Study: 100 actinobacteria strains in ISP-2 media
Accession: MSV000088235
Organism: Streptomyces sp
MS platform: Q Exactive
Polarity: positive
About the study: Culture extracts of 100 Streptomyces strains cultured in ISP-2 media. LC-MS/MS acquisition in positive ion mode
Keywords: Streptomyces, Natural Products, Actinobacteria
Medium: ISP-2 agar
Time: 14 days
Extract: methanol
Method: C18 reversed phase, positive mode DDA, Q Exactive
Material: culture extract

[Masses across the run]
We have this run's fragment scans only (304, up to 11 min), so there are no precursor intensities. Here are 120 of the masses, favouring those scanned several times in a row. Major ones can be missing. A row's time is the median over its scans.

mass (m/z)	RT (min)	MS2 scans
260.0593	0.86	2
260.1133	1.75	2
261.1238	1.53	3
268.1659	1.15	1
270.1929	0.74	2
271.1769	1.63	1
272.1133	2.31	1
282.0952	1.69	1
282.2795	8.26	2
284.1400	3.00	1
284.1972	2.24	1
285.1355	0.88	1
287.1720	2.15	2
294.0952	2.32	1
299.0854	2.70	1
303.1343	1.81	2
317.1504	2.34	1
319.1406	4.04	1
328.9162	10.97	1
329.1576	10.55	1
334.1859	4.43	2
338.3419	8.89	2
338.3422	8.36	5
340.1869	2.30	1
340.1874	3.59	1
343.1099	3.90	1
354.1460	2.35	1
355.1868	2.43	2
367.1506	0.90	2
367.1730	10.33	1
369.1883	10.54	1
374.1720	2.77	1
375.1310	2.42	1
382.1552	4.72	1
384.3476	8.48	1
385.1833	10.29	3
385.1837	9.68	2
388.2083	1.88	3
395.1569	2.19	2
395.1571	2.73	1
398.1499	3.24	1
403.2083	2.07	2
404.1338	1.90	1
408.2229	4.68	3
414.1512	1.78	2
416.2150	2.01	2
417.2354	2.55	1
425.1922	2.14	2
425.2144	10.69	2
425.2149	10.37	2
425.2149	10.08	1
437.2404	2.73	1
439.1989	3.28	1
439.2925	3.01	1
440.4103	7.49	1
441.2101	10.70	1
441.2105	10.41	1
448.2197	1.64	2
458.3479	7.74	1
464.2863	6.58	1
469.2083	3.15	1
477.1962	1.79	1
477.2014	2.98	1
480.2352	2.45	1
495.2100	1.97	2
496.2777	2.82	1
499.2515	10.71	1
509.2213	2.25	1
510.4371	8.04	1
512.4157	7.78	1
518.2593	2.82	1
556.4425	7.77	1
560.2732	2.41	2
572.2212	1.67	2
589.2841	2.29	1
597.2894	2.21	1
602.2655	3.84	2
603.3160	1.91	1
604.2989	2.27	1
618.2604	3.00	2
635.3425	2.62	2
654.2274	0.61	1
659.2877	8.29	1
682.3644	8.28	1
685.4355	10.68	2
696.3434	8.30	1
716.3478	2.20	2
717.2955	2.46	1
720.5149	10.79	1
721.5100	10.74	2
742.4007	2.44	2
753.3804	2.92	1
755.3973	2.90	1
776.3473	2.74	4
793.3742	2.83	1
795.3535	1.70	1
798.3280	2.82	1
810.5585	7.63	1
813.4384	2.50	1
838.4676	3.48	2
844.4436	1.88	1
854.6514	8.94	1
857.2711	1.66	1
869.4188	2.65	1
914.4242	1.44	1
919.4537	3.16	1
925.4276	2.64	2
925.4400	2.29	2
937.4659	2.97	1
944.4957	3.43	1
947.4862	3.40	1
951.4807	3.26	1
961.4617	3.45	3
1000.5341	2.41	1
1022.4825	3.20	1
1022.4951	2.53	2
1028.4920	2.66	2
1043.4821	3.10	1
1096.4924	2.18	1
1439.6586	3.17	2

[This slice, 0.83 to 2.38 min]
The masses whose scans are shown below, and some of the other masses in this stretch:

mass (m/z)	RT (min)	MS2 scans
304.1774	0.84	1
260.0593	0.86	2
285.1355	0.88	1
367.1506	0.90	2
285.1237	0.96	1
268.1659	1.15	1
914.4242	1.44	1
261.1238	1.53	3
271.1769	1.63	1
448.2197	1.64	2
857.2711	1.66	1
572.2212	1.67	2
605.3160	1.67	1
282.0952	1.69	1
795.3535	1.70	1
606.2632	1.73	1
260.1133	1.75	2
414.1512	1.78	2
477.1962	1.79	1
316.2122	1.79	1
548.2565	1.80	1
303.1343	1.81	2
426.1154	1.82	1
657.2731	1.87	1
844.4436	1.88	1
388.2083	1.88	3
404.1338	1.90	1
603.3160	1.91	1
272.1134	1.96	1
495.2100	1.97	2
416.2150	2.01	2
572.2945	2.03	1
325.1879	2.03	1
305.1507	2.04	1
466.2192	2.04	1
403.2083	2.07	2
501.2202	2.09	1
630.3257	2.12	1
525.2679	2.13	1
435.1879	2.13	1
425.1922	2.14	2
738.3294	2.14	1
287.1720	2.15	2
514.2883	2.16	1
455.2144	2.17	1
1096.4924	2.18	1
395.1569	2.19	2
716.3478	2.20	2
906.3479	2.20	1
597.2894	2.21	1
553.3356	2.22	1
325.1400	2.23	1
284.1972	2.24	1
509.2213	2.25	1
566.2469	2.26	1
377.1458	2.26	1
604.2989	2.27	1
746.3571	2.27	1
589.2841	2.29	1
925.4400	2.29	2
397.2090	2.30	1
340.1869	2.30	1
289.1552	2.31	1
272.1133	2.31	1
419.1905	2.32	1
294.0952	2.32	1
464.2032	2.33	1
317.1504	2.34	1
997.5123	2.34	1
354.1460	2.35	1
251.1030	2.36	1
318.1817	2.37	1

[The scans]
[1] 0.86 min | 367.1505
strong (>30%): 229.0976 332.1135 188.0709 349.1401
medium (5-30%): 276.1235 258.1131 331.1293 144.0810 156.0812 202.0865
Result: Likely 1-beta-D-Glucopyranosyl-L-tryptophan, NC(Cc1cn(C2OC(CO)C(O)C(O)C2O)c2ccccc12)C(=O)O or a close isomer (C17H22N2O7, [M+H]+). Estimated probability 0.84.
Fragment ions:
  144.0810: C10H10N+
  156.0812: C11H10N+
  188.0709: C11H10NO2+
  202.0865: C12H12NO2+
  229.0976: C13H13N2O2+
  258.1131: C15H16NO3+
  276.1235: C15H18NO4+
  331.1293: C17H19N2O5+
  332.1135: C17H18NO6+
  349.1401: C17H21N2O6+

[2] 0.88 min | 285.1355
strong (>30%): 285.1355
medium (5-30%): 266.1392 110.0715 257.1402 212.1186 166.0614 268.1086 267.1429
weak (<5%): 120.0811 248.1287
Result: Best ion formula, uncertain: C15H17N4O2+. Estimated probability 0.70.
Possible structures for C15H16N4O2 [M+H]+ (probability):
  CYCLO(-HIS-PHE), O=C1NC(Cc2cnc[nH]2)C(=O)NC1Cc1ccccc1 (34%)
  not listed (66%)
Fragment ions:
  110.0715: C5H8N3+
  120.0811: C8H10N+
  166.0614: C7H8N3O2+
  212.1186: C13H14N3+
  257.1402: C14H17N4O+
  268.1086: C15H14N3O2+
  285.1355: C15H17N4O2+ (precursor)

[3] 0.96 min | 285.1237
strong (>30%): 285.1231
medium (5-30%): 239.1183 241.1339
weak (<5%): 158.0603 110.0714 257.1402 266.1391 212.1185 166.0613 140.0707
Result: Ion C16H17N2O3+, likely [M+H]+ of C16H16N2O3; structure open. Estimated probability 0.72.
Fragment ions:
  140.0707: C7H10NO2+
  158.0603: C10H8NO+
  212.1185: C15H16O+•
  239.1183: C15H15N2O+
  241.1339: C15H17N2O+
  285.1231: C16H17N2O3+ (precursor)

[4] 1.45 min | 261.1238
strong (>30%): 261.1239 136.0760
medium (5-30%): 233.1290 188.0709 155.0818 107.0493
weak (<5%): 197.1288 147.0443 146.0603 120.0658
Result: Likely cyclo(tyrosyl-prolyl), O=C1NC(Cc2ccc(O)cc2)C(=O)N2CCCC12 or a close isomer (C14H16N2O3, [M+H]+). Estimated probability 0.82. Class: Carboxylic acids and derivatives.
Fragment ions:
  107.0493: C7H7O+
  120.0658: C4H10NO3+
  136.0760: C8H10NO+
  146.0603: C9H8NO+
  147.0443: C9H7O2+
  155.0818: C7H11N2O2+
  188.0709: C11H10NO2+
  233.1290: C13H17N2O2+
  261.1239: C14H17N2O3+ (precursor)

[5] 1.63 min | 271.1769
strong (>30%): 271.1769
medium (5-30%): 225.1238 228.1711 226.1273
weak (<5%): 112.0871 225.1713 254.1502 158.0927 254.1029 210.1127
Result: Ion C12H23N4O3+, likely [M+H]+ of C12H22N4O3; structure open. Estimated probability 0.84. Class: Carboxylic acids and derivatives.
Fragment ions:
  112.0871: C5H10N3+
  158.0927: C6H12N3O2+
  210.1127: C11H16NO3+
  225.1238: C11H17N2O3+
  225.1713: C11H21N4O+
  228.1711: C11H22N3O2+
  254.1502: C12H20N3O3+
  271.1769: C12H23N4O3+ (precursor)

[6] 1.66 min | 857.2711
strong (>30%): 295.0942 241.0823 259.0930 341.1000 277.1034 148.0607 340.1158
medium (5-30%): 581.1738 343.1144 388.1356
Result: Unknown.

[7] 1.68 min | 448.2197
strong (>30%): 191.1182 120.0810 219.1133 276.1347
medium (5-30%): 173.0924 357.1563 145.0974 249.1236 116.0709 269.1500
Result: Best ion formula, uncertain: C21H30N5O6+. Estimated probability 0.66.
Fragment ions:
  116.0709: C5H10NO2+
  120.0810: C8H10N+
  145.0974: C6H13N2O2+
  173.0924: C7H13N2O3+
  191.1182: C11H15N2O+
  219.1133: C12H15N2O2+
  249.1236: C13H17N2O3+
  269.1500: C13H21N2O4+
  276.1347: C14H18N3O3+
  357.1563: C18H21N4O4+

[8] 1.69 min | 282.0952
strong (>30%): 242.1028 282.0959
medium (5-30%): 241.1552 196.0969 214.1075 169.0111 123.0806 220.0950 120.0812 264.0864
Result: Ion C11H17NNaO6+, likely [M+Na]+ of C11H17NO6; structure open. This scan alone may not settle the call. Estimated probability 0.70.
Possible structures for C11H17NO6 [M+Na]+ (probability):
  2-[(4-carboxy-4-oxobutanoyl)amino]-4-methylpentanoic acid, CC(C)CC(NC(=O)CCC(=O)C(=O)O)C(=O)O (11%)
  CC(C)CC(NC(=O)C(=O)CCC(=O)O)C(=O)O (in silico) (4%)
  not listed (85%)
Fragment ions:
  120.0812: C8H10N+
  123.0806: C8H11O+
  169.0111: C5H6NaO5+
  196.0969: C10H14NO3+
  214.1075: C10H16NO4+
  220.0950: C10H15NNaO3+
  242.1028: C11H16NO5+
  282.0959: C11H17NNaO6+ (precursor)

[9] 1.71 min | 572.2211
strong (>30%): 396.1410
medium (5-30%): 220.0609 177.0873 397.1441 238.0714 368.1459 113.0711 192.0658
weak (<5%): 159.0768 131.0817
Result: [M+H]+ of C23H33N5O12; a weak lead is Rhodochelin, CC(OC(=O)C(N)CCCN(O)C=O)C(NC(=O)c1cccc(O)c1O)C(=O)NC(CCCN(O)C=O)C(=O)O or something close to it. Estimated probability 0.52.
Possible structures for C23H33N5O12 [M+H]+ (probability):
  Rhodochelin, CC(OC(=O)C(N)CCCN(O)C=O)C(NC(=O)c1cccc(O)c1O)C(=O)NC(CCCN(O)C=O)C(=O)O (40%)
  not listed (60%)
Fragment ions:
  113.0711: C5H9N2O+
  131.0817: C5H11N2O2+
  159.0768: C6H11N2O3+
  177.0873: C6H13N2O4+
  192.0658: C10H10NO3+
  368.1459: C16H22N3O7+
  396.1410: C17H22N3O8+

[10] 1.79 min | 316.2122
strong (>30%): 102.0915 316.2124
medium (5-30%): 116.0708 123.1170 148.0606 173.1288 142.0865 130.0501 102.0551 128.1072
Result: Best ion formula, uncertain: C16H30NO5+. Estimated probability 0.84.
Possible structures for C16H29NO5 [M+H]+ (probability):
  CC1(C)CC(OC(=O)CCCC(=O)O)CC(C)(C)N1CCO (in silico) (12%)
  not listed (88%)
Fragment ions:
  102.0551: C4H8NO2+
  102.0915: C5H12NO+
  116.0708: C5H10NO2+
  123.1170: C9H15+
  128.1072: C7H14NO+
  130.0501: C5H8NO3+
  142.0865: C7H12NO2+
  148.0606: C5H10NO4+
  316.2124: C16H30NO5+ (precursor)

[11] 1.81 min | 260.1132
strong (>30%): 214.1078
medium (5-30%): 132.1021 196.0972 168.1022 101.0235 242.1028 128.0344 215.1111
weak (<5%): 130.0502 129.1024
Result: Elutes with scan 8, and together they fit one molecule, C11H17NO6, as [M+Na]+ there and [M+H]+ here. So this ion is probably C11H18NO6+.
Possible structures for C11H17NO6 [M+H]+ (probability):
  CC(C)CC(NC(=O)C(=O)CCC(=O)O)C(=O)O (in silico) (8%)
  2-[(4-carboxy-4-oxobutanoyl)amino]-4-methylpentanoic acid, CC(C)CC(NC(=O)CCC(=O)C(=O)O)C(=O)O (4%)
  CCC(C)C(NC(=O)C(=O)CCC(=O)O)C(=O)O (in silico) (3%)
  not listed (85%)
Fragment ions:
  101.0235: C4H5O3+
  128.0344: C5H6NO3+
  130.0502: C5H8NO3+
  132.1021: C6H14NO2+
  168.1022: C9H14NO2+
  196.0972: C10H14NO3+
  214.1078: C10H16NO4+
  242.1028: C11H16NO5+

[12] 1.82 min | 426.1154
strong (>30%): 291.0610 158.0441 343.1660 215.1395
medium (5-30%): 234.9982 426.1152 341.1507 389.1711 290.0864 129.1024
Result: The ion is C14H22N5NaO7P+.

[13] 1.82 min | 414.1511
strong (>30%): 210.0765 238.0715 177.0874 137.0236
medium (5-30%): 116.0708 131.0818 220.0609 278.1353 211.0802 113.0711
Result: Ion C17H24N3O9+, likely [M+H]+ of C17H23N3O9; structure open. Estimated probability 0.99. Class: Carboxylic acids and derivatives.
Possible structures for C17H23N3O9 [M+H]+ (probability):
  CC(O)C(NC(=O)c1cccc(O)c1O)C(=O)NC(CCCN(O)C=O)C(=O)O (43%)
  not listed (57%)
Fragment ions:
  113.0711: C5H9N2O+
  116.0708: C5H10NO2+
  131.0818: C5H11N2O2+
  137.0236: C7H5O3+
  177.0874: C6H13N2O4+
  210.0765: C10H12NO4+
  220.0609: C11H10NO4+
  238.0715: C11H12NO5+
  278.1353: C10H20N3O6+

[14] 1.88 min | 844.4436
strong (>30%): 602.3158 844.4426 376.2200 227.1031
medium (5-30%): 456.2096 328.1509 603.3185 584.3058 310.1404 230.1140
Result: Best ion formula, uncertain: C36H62N9O14+. Estimated probability 0.68.

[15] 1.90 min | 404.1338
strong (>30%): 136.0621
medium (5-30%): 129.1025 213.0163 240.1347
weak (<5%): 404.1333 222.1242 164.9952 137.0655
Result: Ion C14H23N5O7P+, likely [M+H]+ of C14H22N5O7P; structure open. Estimated probability 0.89. Class: Purine nucleotides.
Possible structures for C14H22N5O7P [M+H]+ (probability):
  CCCCOC1C(OP(=O)(O)O)C(CO)OC1n1cnc2c(N)ncnc21 (in silico) (7%)
  B-Factor, CCCCOP(=O)(O)OC1C(CO)OC(n2cnc3c(N)ncnc32)C1O (6%)
  CCCCOP(=O)(O)OC1C(O)C(CO)OC1n1cnc2c(N)ncnc21 (in silico) (3%)
  not listed (84%)
Fragment ions:
  129.1025: C6H13N2O+
  136.0621: C5H6N5+
  404.1333: C14H23N5O7P+ (precursor)

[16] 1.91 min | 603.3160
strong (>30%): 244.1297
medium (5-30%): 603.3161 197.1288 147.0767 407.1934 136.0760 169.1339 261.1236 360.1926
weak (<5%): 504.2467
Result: Likely CC(C)C(N)C(=O)N1CCCC1C(=O)NC(Cc1ccc(O)cc1)C(=O)N1CCCC1C(=O)NC(CCC(N)=O)C(=O)O or a close isomer (C29H42N6O8, [M+H]+). Estimated probability 0.76. Class: Polypeptides.
Fragment ions:
  136.0760: C8H10NO+
  147.0767: C5H11N2O3+
  169.1339: C9H17N2O+
  197.1288: C10H17N2O2+
  244.1297: C10H18N3O4+
  261.1236: C14H17N2O3+
  360.1926: C19H26N3O4+
  407.1934: C19H27N4O6+
  504.2467: C24H34N5O7+
  603.3161: C29H43N6O8+ (precursor)

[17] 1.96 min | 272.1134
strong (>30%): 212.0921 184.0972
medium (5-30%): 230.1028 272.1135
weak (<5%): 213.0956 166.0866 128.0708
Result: Ion C12H18NO6+, likely [M+H]+ of C12H17NO6; structure open. Estimated probability 0.79. Class: Carboxylic acids and derivatives.
Fragment ions:
  166.0866: C9H12NO2+
  184.0972: C9H14NO3+
  212.0921: C10H14NO4+
  230.1028: C10H16NO5+
  272.1135: C12H18NO6+ (precursor)

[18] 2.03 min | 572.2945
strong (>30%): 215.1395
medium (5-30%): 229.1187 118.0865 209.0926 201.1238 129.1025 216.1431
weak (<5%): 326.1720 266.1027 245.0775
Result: Ion C25H42N5O10+, likely [M+H]+ of C25H41N5O10; structure open. Estimated probability 0.89.
Fragment ions:
  118.0865: C5H12NO2+
  129.1025: C6H13N2O+
  201.1238: C9H17N2O3+
  209.0926: C10H13N2O3+
  215.1395: C10H19N2O3+
  229.1187: C10H17N2O4+

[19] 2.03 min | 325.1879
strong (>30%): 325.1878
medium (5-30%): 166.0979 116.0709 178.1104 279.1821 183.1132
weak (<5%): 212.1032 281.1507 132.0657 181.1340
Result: Best ion formula, uncertain: C15H25N4O4+. The call may need more than this one scan. Estimated probability 0.58.
Fragment ions:
  116.0709: C5H10NO2+
  132.0657: C5H10NO3+
  166.0979: C8H12N3O+
  178.1104: C10H14N2O+•
  181.1340: C10H17N2O+
  183.1132: C9H15N2O2+
  212.1032: C9H14N3O3+
  279.1821: C14H23N4O2+
  281.1507: C14H21N2O4+
  325.1878: C15H25N4O4+ (precursor)

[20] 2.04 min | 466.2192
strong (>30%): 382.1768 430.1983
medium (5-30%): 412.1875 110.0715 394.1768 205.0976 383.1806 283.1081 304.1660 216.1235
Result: Ion C22H32N3O8+, likely [M+H]+ of C22H31N3O8; structure open. Estimated probability 0.80.
Fragment ions:
  110.0715: C5H8N3+
  205.0976: C11H13N2O2+
  216.1235: C10H18NO4+
  304.1660: C16H22N3O3+
  382.1768: C21H24N3O4+
  394.1768: C22H24N3O4+
  412.1875: C22H26N3O5+
  430.1983: C22H28N3O6+

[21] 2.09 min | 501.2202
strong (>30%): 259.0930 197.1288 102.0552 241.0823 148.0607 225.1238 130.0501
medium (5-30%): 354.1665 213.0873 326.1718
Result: Ion C21H33N4O10+, likely [M+H]+ of C21H32N4O10; structure open. Estimated probability 0.89. Class: Polypeptides.
Possible structures for C21H32N4O10 [M+H]+ (probability):
  CC(C)CC(NC(=O)C1CCC(=O)N1)C(=O)NC(CCC(=O)O)C(=O)NC(CCC(=O)O)C(=O)O (in silico) (8%)
  CCC(C)C(NC(=O)C1CCC(=O)N1)C(=O)NC(CCC(=O)O)C(=O)NC(CCC(=O)O)C(=O)O (in silico) (7%)
  not listed (85%)
Fragment ions:
  102.0552: C4H8NO2+
  130.0501: C5H8NO3+
  148.0607: C5H10NO4+
  197.1288: C10H17N2O2+
  213.0873: C9H13N2O4+
  225.1238: C11H17N2O3+
  241.0823: C10H13N2O5+
  259.0930: C10H15N2O6+
  326.1718: C15H24N3O5+
  354.1665: C16H24N3O6+

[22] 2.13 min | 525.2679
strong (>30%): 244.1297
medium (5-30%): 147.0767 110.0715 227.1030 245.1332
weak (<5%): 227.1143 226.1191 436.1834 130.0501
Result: The ion is C23H37N6O8+. Estimated probability 0.93. Class: Polypeptides.
Fragment ions:
  110.0715: C5H8N3+
  147.0767: C5H11N2O3+
  227.1143: C9H15N4O3+
  244.1297: C10H18N3O4+

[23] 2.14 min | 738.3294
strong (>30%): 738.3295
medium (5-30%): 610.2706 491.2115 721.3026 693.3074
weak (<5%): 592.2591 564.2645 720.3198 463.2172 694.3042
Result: Ion C30H49N7NaO13+, likely [M+Na]+ of C30H49N7O13; structure open. Estimated probability 0.82.
Fragment ions:
  693.3074: C29H46N6NaO12+
  720.3198: C30H47N7NaO12+
  721.3026: C30H46N6NaO13+
  738.3295: C30H49N7NaO13+ (precursor)

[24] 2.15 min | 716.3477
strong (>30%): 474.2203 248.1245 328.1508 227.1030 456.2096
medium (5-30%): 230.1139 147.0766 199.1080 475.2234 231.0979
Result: Comes out with scan 23, and the two masses fit one molecule, C30H49N7O13, as [M+Na]+ there and [M+H]+ here. The ion is then C30H50N7O13+.
Fragment ions:
  147.0766: C5H11N2O3+
  199.1080: C9H15N2O3+

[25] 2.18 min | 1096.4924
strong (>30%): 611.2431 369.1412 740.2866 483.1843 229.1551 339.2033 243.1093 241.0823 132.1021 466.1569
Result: By mass alone: 132.1021 C6H14NO2+.

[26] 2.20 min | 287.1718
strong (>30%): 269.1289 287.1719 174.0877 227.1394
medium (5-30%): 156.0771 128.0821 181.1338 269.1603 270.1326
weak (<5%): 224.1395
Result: Ion C12H23N4O4+, likely [M+H]+ of C12H22N4O4; structure open. Estimated probability 0.82. Class: Carboxylic acids and derivatives.
Fragment ions:
  128.0821: C5H10N3O+
  156.0771: C6H10N3O2+
  174.0877: C6H12N3O3+
  181.1338: C10H17N2O+
  224.1395: C11H18N3O2+
  227.1394: C11H19N2O3+
  269.1603: C12H21N4O3+
  287.1719: C12H23N4O4+ (precursor)

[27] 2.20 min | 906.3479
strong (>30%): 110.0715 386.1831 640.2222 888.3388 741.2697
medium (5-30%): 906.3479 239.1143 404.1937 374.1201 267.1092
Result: Ion C38H52N9O17+, likely [M+H]+ of C38H51N9O17; structure open. Estimated probability 0.82.
Fragment ions:
  110.0715: C5H8N3+
  239.1143: C10H15N4O3+
  888.3388: C38H50N9O16+
  906.3479: C38H52N9O17+ (precursor)

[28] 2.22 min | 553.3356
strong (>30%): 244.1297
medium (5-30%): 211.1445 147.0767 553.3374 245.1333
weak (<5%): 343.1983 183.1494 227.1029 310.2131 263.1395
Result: [M+H]+ of C26H44N6O7; a weak lead is CC(C)CC(N)C(=O)N1CCCC1C(=O)NC(C(=O)N1CCCC1C(=O)NC(CCC(N)=O)C(=O)O)C(C)C or something close to it. Estimated probability 0.54.
Fragment ions:
  147.0767: C5H11N2O3+
  183.1494: C10H19N2O+
  211.1445: C11H19N2O2+
  244.1297: C10H18N3O4+
  343.1983: C15H27N4O5+
  553.3374: C26H45N6O7+ (precursor)

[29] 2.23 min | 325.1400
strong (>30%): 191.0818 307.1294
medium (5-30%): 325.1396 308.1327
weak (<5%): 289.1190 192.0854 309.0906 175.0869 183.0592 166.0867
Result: Likely Quinoxalinedione + 2Methyl +, Cc1cc2[nH]c(=O)c(=O)n(CC(O)C(O)C(O)CO)c2cc1C (C15H20N2O6, [M+H]+). Estimated probability 0.81. Class: Diazanaphthalenes.
Possible structures for C15H20N2O6 [M+H]+ (probability):
  Quinoxalinedione + 2Methyl +, Cc1cc2[nH]c(=O)c(=O)n(CC(O)C(O)C(O)CO)c2cc1C (81%)
  not listed (19%)
Fragment ions:
  191.0818: C10H11N2O2+ (*n1c(=O)c(=O)[nH]c2cc(C)c(C)cc21)
  289.1190: C15H17N2O4+
  307.1294: C15H19N2O5+
  325.1396: C15H21N2O6+ (precursor)

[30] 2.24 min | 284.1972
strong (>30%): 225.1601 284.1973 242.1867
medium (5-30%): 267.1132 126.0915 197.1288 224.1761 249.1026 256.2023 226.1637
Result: Ion C14H26N3O3+, likely [M+H]+ of C14H25N3O3; structure open. Estimated probability 0.71.
Possible structures for C14H25N3O3 [M+H]+ (probability):
  CC(=O)NCCCCC1NC(=O)C(CC(C)C)NC1=O (in silico) (13%)
  not listed (87%)
Fragment ions:
  126.0915: C7H12NO+
  197.1288: C10H17N2O2+
  224.1761: C12H22N3O+
  225.1601: C12H21N2O2+
  242.1867: C12H24N3O2+
  256.2023: C13H26N3O2+
  284.1973: C14H26N3O3+ (precursor)

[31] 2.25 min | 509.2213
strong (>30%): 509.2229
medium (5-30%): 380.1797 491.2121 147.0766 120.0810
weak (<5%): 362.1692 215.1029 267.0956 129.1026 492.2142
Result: Ion C21H34N4NaO9+, likely [M+Na]+ of C21H34N4O9; structure open. Estimated probability 0.79.
Fragment ions:
  120.0810: C8H10N+
  129.1026: C6H13N2O+
  147.0766: C5H11N2O3+
  215.1029: C9H15N2O4+
  267.0956: C10H16N2NaO5+
  380.1797: C16H27N3NaO6+
  491.2121: C21H32N4NaO8+
  509.2229: C21H34N4NaO9+ (precursor)

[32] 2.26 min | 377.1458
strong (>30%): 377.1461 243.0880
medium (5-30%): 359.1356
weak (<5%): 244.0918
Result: Likely Riboflavin, Cc1cc2nc3c(=O)[nH]c(=O)nc-3n(CC(O)C(O)C(O)CO)c2cc1C (C17H20N4O6, [M+H]+). Estimated probability 0.90. Class: Pteridines and derivatives.
Possible structures for C17H20N4O6 [M+H]+ (probability):
  Riboflavin, Cc1cc2nc3c(=O)[nH]c(=O)nc-3n(CC(O)C(O)C(O)CO)c2cc1C (90%)
  not listed (10%)
Fragment ions:
  243.0880: C12H11N4O2+ (*n1c2nc(=O)[nH]c(=O)c-2nc2cc(C)c(C)cc21)
  359.1356: C17H19N4O5+
  377.1461: C17H21N4O6+ (precursor)

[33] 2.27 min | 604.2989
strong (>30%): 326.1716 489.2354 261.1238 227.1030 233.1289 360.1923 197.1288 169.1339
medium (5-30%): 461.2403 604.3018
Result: Likely beta-casochemotide-1, CC(C)C(NC(=O)C1CCCN1C(=O)C(N)Cc1ccc(O)cc1)C(=O)NC(CCC(=O)O)C(=O)N1CCCC1C(=O)O or a close isomer (C29H41N5O9, [M+H]+). Estimated probability 0.73. Class: Polypeptides.
Fragment ions:
  169.1339: C9H17N2O+
  197.1288: C10H17N2O2+
  227.1030: C10H15N2O4+
  233.1289: C13H17N2O2+
  261.1238: C14H17N2O3+
  326.1716: C15H24N3O5+
  360.1923: C19H26N3O4+
  461.2403: C23H33N4O6+
  489.2354: C24H33N4O7+
  604.3018: C29H42N5O9+ (precursor)

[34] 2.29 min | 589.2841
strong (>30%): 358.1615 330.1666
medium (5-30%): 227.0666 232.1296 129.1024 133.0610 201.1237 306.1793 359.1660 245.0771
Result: Best ion formula, uncertain: C24H41N6O11+. Estimated probability 0.56.
Fragment ions:
  129.1024: C6H13N2O+
  133.0610: C4H9N2O3+
  201.1237: C9H17N2O3+
  232.1296: C9H18N3O4+
  330.1666: C14H24N3O6+
  358.1615: C15H24N3O7+

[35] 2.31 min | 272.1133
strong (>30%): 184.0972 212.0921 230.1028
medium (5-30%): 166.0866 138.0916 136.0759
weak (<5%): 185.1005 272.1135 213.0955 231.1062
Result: Ion C12H18NO6+, likely [M+H]+ of C12H17NO6; structure open. Estimated probability 0.79. Class: Carboxylic acids and derivatives.
Fragment ions:
  136.0759: C8H10NO+
  138.0916: C8H12NO+
  166.0866: C9H12NO2+
  184.0972: C9H14NO3+
  212.0921: C10H14NO4+
  230.1028: C10H16NO5+
  272.1135: C12H18NO6+ (precursor)

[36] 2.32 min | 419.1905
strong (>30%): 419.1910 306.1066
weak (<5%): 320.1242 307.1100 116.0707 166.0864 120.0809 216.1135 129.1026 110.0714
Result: Ion C18H28N4NaO6+, likely [M+Na]+ of C18H28N4O6; structure open. Estimated probability 0.97.
Fragment ions:
  116.0707: C5H10NO2+
  120.0809: C8H10N+
  129.1026: C6H13N2O+
  166.0864: C9H12NO2+
  216.1135: C12H14N3O+
  306.1066: C12H17N3NaO5+
  320.1242: C15H18N3O5+
  419.1910: C18H28N4NaO6+ (precursor)

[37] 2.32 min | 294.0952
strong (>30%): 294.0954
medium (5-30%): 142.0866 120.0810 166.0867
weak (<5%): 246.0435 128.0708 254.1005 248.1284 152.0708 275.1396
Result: Elutes with scan 35, and together they fit one molecule, C12H17NO6, as [M+H]+ there and [M+Na]+ here. The ion is then C12H17NNaO6+.
Fragment ions:
  120.0810: C8H10N+
  128.0708: C6H10NO2+
  142.0866: C7H12NO2+
  152.0708: C8H10NO2+
  166.0867: C9H12NO2+
  294.0954: C12H17NNaO6+ (precursor)

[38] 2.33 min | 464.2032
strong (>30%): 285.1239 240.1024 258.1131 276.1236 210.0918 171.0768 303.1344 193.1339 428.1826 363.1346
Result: Ion C22H30N3O8+, likely [M+H]+ of C22H29N3O8; structure open. Estimated probability 0.90.
Fragment ions:
  171.0768: C7H11N2O3+
  193.1339: C11H17N2O+
  210.0918: C14H12NO+
  240.1024: C15H14NO2+
  258.1131: C15H16NO3+
  276.1236: C15H18NO4+
  285.1239: C16H17N2O3+
  303.1344: C16H19N2O4+
  363.1346: C21H19N2O4+
  428.1826: C22H26N3O6+

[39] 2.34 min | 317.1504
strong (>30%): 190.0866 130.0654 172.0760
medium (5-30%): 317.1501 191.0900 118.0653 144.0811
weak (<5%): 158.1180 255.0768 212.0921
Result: Ion C17H21N2O4+, likely [M+H]+ of C17H20N2O4; structure open. Estimated probability 0.81.
Fragment ions:
  118.0653: C8H8N+
  130.0654: C9H8N+
  144.0811: C10H10N+
  172.0760: C11H10NO+
  190.0866: C11H12NO2+
  317.1501: C17H21N2O4+ (precursor)

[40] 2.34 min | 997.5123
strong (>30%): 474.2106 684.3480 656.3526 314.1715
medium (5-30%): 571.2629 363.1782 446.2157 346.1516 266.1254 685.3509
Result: Ion C46H69N12O13+, likely [M+H]+ of C46H68N12O13; structure open. Estimated probability 0.73.
Possible structures for C46H68N12O13 [M+H]+ (probability):
  CC(C)CC(NC(=O)C1CCCN1C(=O)C(CCC(N)=O)NC(=O)C(Cc1cnc[nH]1)NC(=O)C1CCCN1C(=O)C1CCC(=O)N1)C(=O)N1CCCC1C(=O)N1CCCC1C(=O)NC(C(=O)O)C(C)O (in silico) (8%)
  CCC(C)C(NC(=O)C1CCCN1C(=O)C(CCC(N)=O)NC(=O)C(Cc1cnc[nH]1)NC(=O)C1CCCN1C(=O)C1CCC(=O)N1)C(=O)N1CCCC1C(=O)N1CCCC1C(=O)NC(C(=O)O)C(C)O (in silico) (3%)
  not listed (89%)
Fragment ions:
  266.1254: C11H16N5O3+

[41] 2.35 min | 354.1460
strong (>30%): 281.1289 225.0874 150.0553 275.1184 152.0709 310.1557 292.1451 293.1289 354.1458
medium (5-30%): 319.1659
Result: [M+H]+ of C19H19N3O4; a weak lead is Cc1ncc(CO)c(C2NC(C(=O)O)Cc3c2[nH]c2ccccc32)c1O or something close to it. Estimated probability 0.51.
Possible structures for C19H19N3O4 [M+H]+ (probability):
  Cc1ncc(CO)c(C2NC(C(=O)O)Cc3c2[nH]c2ccccc32)c1O (40%)
  Cc1ncc(CO)c(C=NC(Cc2c[nH]c3ccccc23)C(=O)O)c1O (5%)
  O=C(O)C1=CC(=CC=NC(Cc2c[nH]c3ccccc23)C(=O)O)CCN1 (4%)
  not listed (51%)
Fragment ions:
  150.0553: C8H8NO2+
  152.0709: C8H10NO2+
  225.0874: C10H13N2O4+
  275.1184: C18H15N2O+
  281.1289: C17H17N2O2+
  292.1451: C18H18N3O+
  293.1289: C18H17N2O2+
  310.1557: C18H20N3O2+
  354.1458: C19H20N3O4+ (precursor)

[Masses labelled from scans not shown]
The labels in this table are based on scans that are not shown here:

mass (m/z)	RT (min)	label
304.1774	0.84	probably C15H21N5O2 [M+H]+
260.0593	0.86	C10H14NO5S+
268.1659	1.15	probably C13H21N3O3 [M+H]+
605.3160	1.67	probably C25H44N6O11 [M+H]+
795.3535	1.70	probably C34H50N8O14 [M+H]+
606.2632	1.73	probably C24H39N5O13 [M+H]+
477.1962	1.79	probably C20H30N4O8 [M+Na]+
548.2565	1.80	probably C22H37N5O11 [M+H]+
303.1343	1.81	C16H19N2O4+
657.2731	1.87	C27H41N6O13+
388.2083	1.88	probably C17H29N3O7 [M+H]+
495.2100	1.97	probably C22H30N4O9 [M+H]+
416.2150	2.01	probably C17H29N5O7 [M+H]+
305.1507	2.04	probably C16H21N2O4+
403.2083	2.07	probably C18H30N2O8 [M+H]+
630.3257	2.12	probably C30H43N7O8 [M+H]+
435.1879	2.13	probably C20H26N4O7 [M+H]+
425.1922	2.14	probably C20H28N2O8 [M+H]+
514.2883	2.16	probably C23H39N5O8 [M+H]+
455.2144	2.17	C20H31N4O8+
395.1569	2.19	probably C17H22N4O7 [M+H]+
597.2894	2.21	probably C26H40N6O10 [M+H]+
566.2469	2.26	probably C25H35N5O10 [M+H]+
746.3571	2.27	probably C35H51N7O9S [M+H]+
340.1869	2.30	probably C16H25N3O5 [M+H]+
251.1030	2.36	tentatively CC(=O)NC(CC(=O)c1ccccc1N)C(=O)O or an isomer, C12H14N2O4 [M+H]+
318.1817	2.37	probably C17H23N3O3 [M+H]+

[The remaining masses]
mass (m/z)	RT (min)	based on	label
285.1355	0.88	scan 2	tentatively C15H17N4O2+
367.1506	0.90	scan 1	likely 1-beta-D-Glucopyranosyl-L-tryptophan or an isomer, C17H22N2O7 [M+H]+
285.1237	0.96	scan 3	probably C16H16N2O3 [M+H]+
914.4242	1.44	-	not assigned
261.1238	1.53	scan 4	likely cyclo(tyrosyl-prolyl) or an isomer, C14H16N2O3 [M+H]+
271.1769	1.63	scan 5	probably C12H22N4O3 [M+H]+
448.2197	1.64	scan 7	tentatively C21H30N5O6+
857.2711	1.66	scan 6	not assigned
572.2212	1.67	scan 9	tentatively Rhodochelin or an isomer, C23H33N5O12 [M+H]+
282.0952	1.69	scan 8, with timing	probably [M+Na]+ of the molecule that gives 260.1133 (C11H17NO6)
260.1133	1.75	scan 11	probably C11H17NO6 [M+H]+
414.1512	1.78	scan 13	probably C17H23N3O9 [M+H]+
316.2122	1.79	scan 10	tentatively C16H30NO5+
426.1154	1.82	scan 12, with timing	probably [M+Na]+ of the molecule that gives 404.1338 (C14H22N5O7P)
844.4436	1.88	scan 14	tentatively C36H62N9O14+
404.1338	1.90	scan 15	probably C14H22N5O7P [M+H]+
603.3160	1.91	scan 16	likely CC(C)C(N)C(=O)N1CCCC1C(=O)NC(Cc1ccc(O)cc1)C(=O)N1CCCC1C(=O)NC(CCC(N)=O)C(=O)O or an isomer, C29H42N6O8 [M+H]+
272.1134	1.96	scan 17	probably C12H17NO6 [M+H]+
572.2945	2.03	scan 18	probably C25H41N5O10 [M+H]+
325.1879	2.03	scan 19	tentatively C15H25N4O4+
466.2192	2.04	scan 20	probably C22H31N3O8 [M+H]+
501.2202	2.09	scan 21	probably C21H32N4O10 [M+H]+
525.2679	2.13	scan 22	C23H37N6O8+
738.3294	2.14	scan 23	probably C30H49N7O13 [M+Na]+
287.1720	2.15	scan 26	probably C12H22N4O4 [M+H]+
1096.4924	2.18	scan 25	not assigned
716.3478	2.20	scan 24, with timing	probably [M+H]+ of the molecule that gives 738.3294 (C30H49N7O13)
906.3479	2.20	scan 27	probably C38H51N9O17 [M+H]+
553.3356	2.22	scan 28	tentatively CC(C)CC(N)C(=O)N1CCCC1C(=O)NC(C(=O)N1CCCC1C(=O)NC(CCC(N)=O)C(=O)O)C(C)C or an isomer, C26H44N6O7 [M+H]+
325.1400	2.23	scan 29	likely Quinoxalinedione + 2Methyl +, C15H20N2O6 [M+H]+
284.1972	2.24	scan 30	probably C14H25N3O3 [M+H]+
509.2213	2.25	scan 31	probably C21H34N4O9 [M+Na]+
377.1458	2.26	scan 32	likely Riboflavin, C17H20N4O6 [M+H]+
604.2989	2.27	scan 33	likely beta-casochemotide-1 or an isomer, C29H41N5O9 [M+H]+
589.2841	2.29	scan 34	tentatively C24H41N6O11+
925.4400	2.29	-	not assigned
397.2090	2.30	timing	probably [M+H]+ of the molecule that gives 419.1905 (C18H28N4O6)
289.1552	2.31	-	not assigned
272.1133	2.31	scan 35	probably C12H17NO6 [M+H]+
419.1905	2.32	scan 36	probably C18H28N4O6 [M+Na]+
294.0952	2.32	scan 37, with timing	probably [M+Na]+ of the molecule that gives 272.1133 (C12H17NO6)
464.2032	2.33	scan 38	probably C22H29N3O8 [M+H]+
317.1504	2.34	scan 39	probably C17H20N2O4 [M+H]+
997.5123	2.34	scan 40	probably C46H68N12O13 [M+H]+
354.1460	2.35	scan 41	tentatively Cc1ncc(CO)c(C2NC(C(=O)O)Cc3c2[nH]c2ccccc32)c1O or an isomer, C19H19N3O4 [M+H]+

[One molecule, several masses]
- At 1.75 min, 2 masses probably come from one molecule, C11H17NO6: 260.1133 [M+H]+ and 282.0952 [M+Na]+.
- At 1.90 min, 2 masses probably come from one molecule, C14H22N5O7P: 404.1338 [M+H]+ and 426.1154 [M+Na]+.
- At 2.14 min, 2 masses probably come from one molecule, C30H49N7O13: 738.3294 [M+Na]+ and 716.3478 [M+H]+.
- At 2.31 min, 2 masses probably come from one molecule, C12H17NO6: 272.1133 [M+H]+ and 294.0952 [M+Na]+.
- At 2.32 min, 2 masses probably come from one molecule, C18H28N4O6: 419.1905 [M+Na]+ and 397.2090 [M+H]+.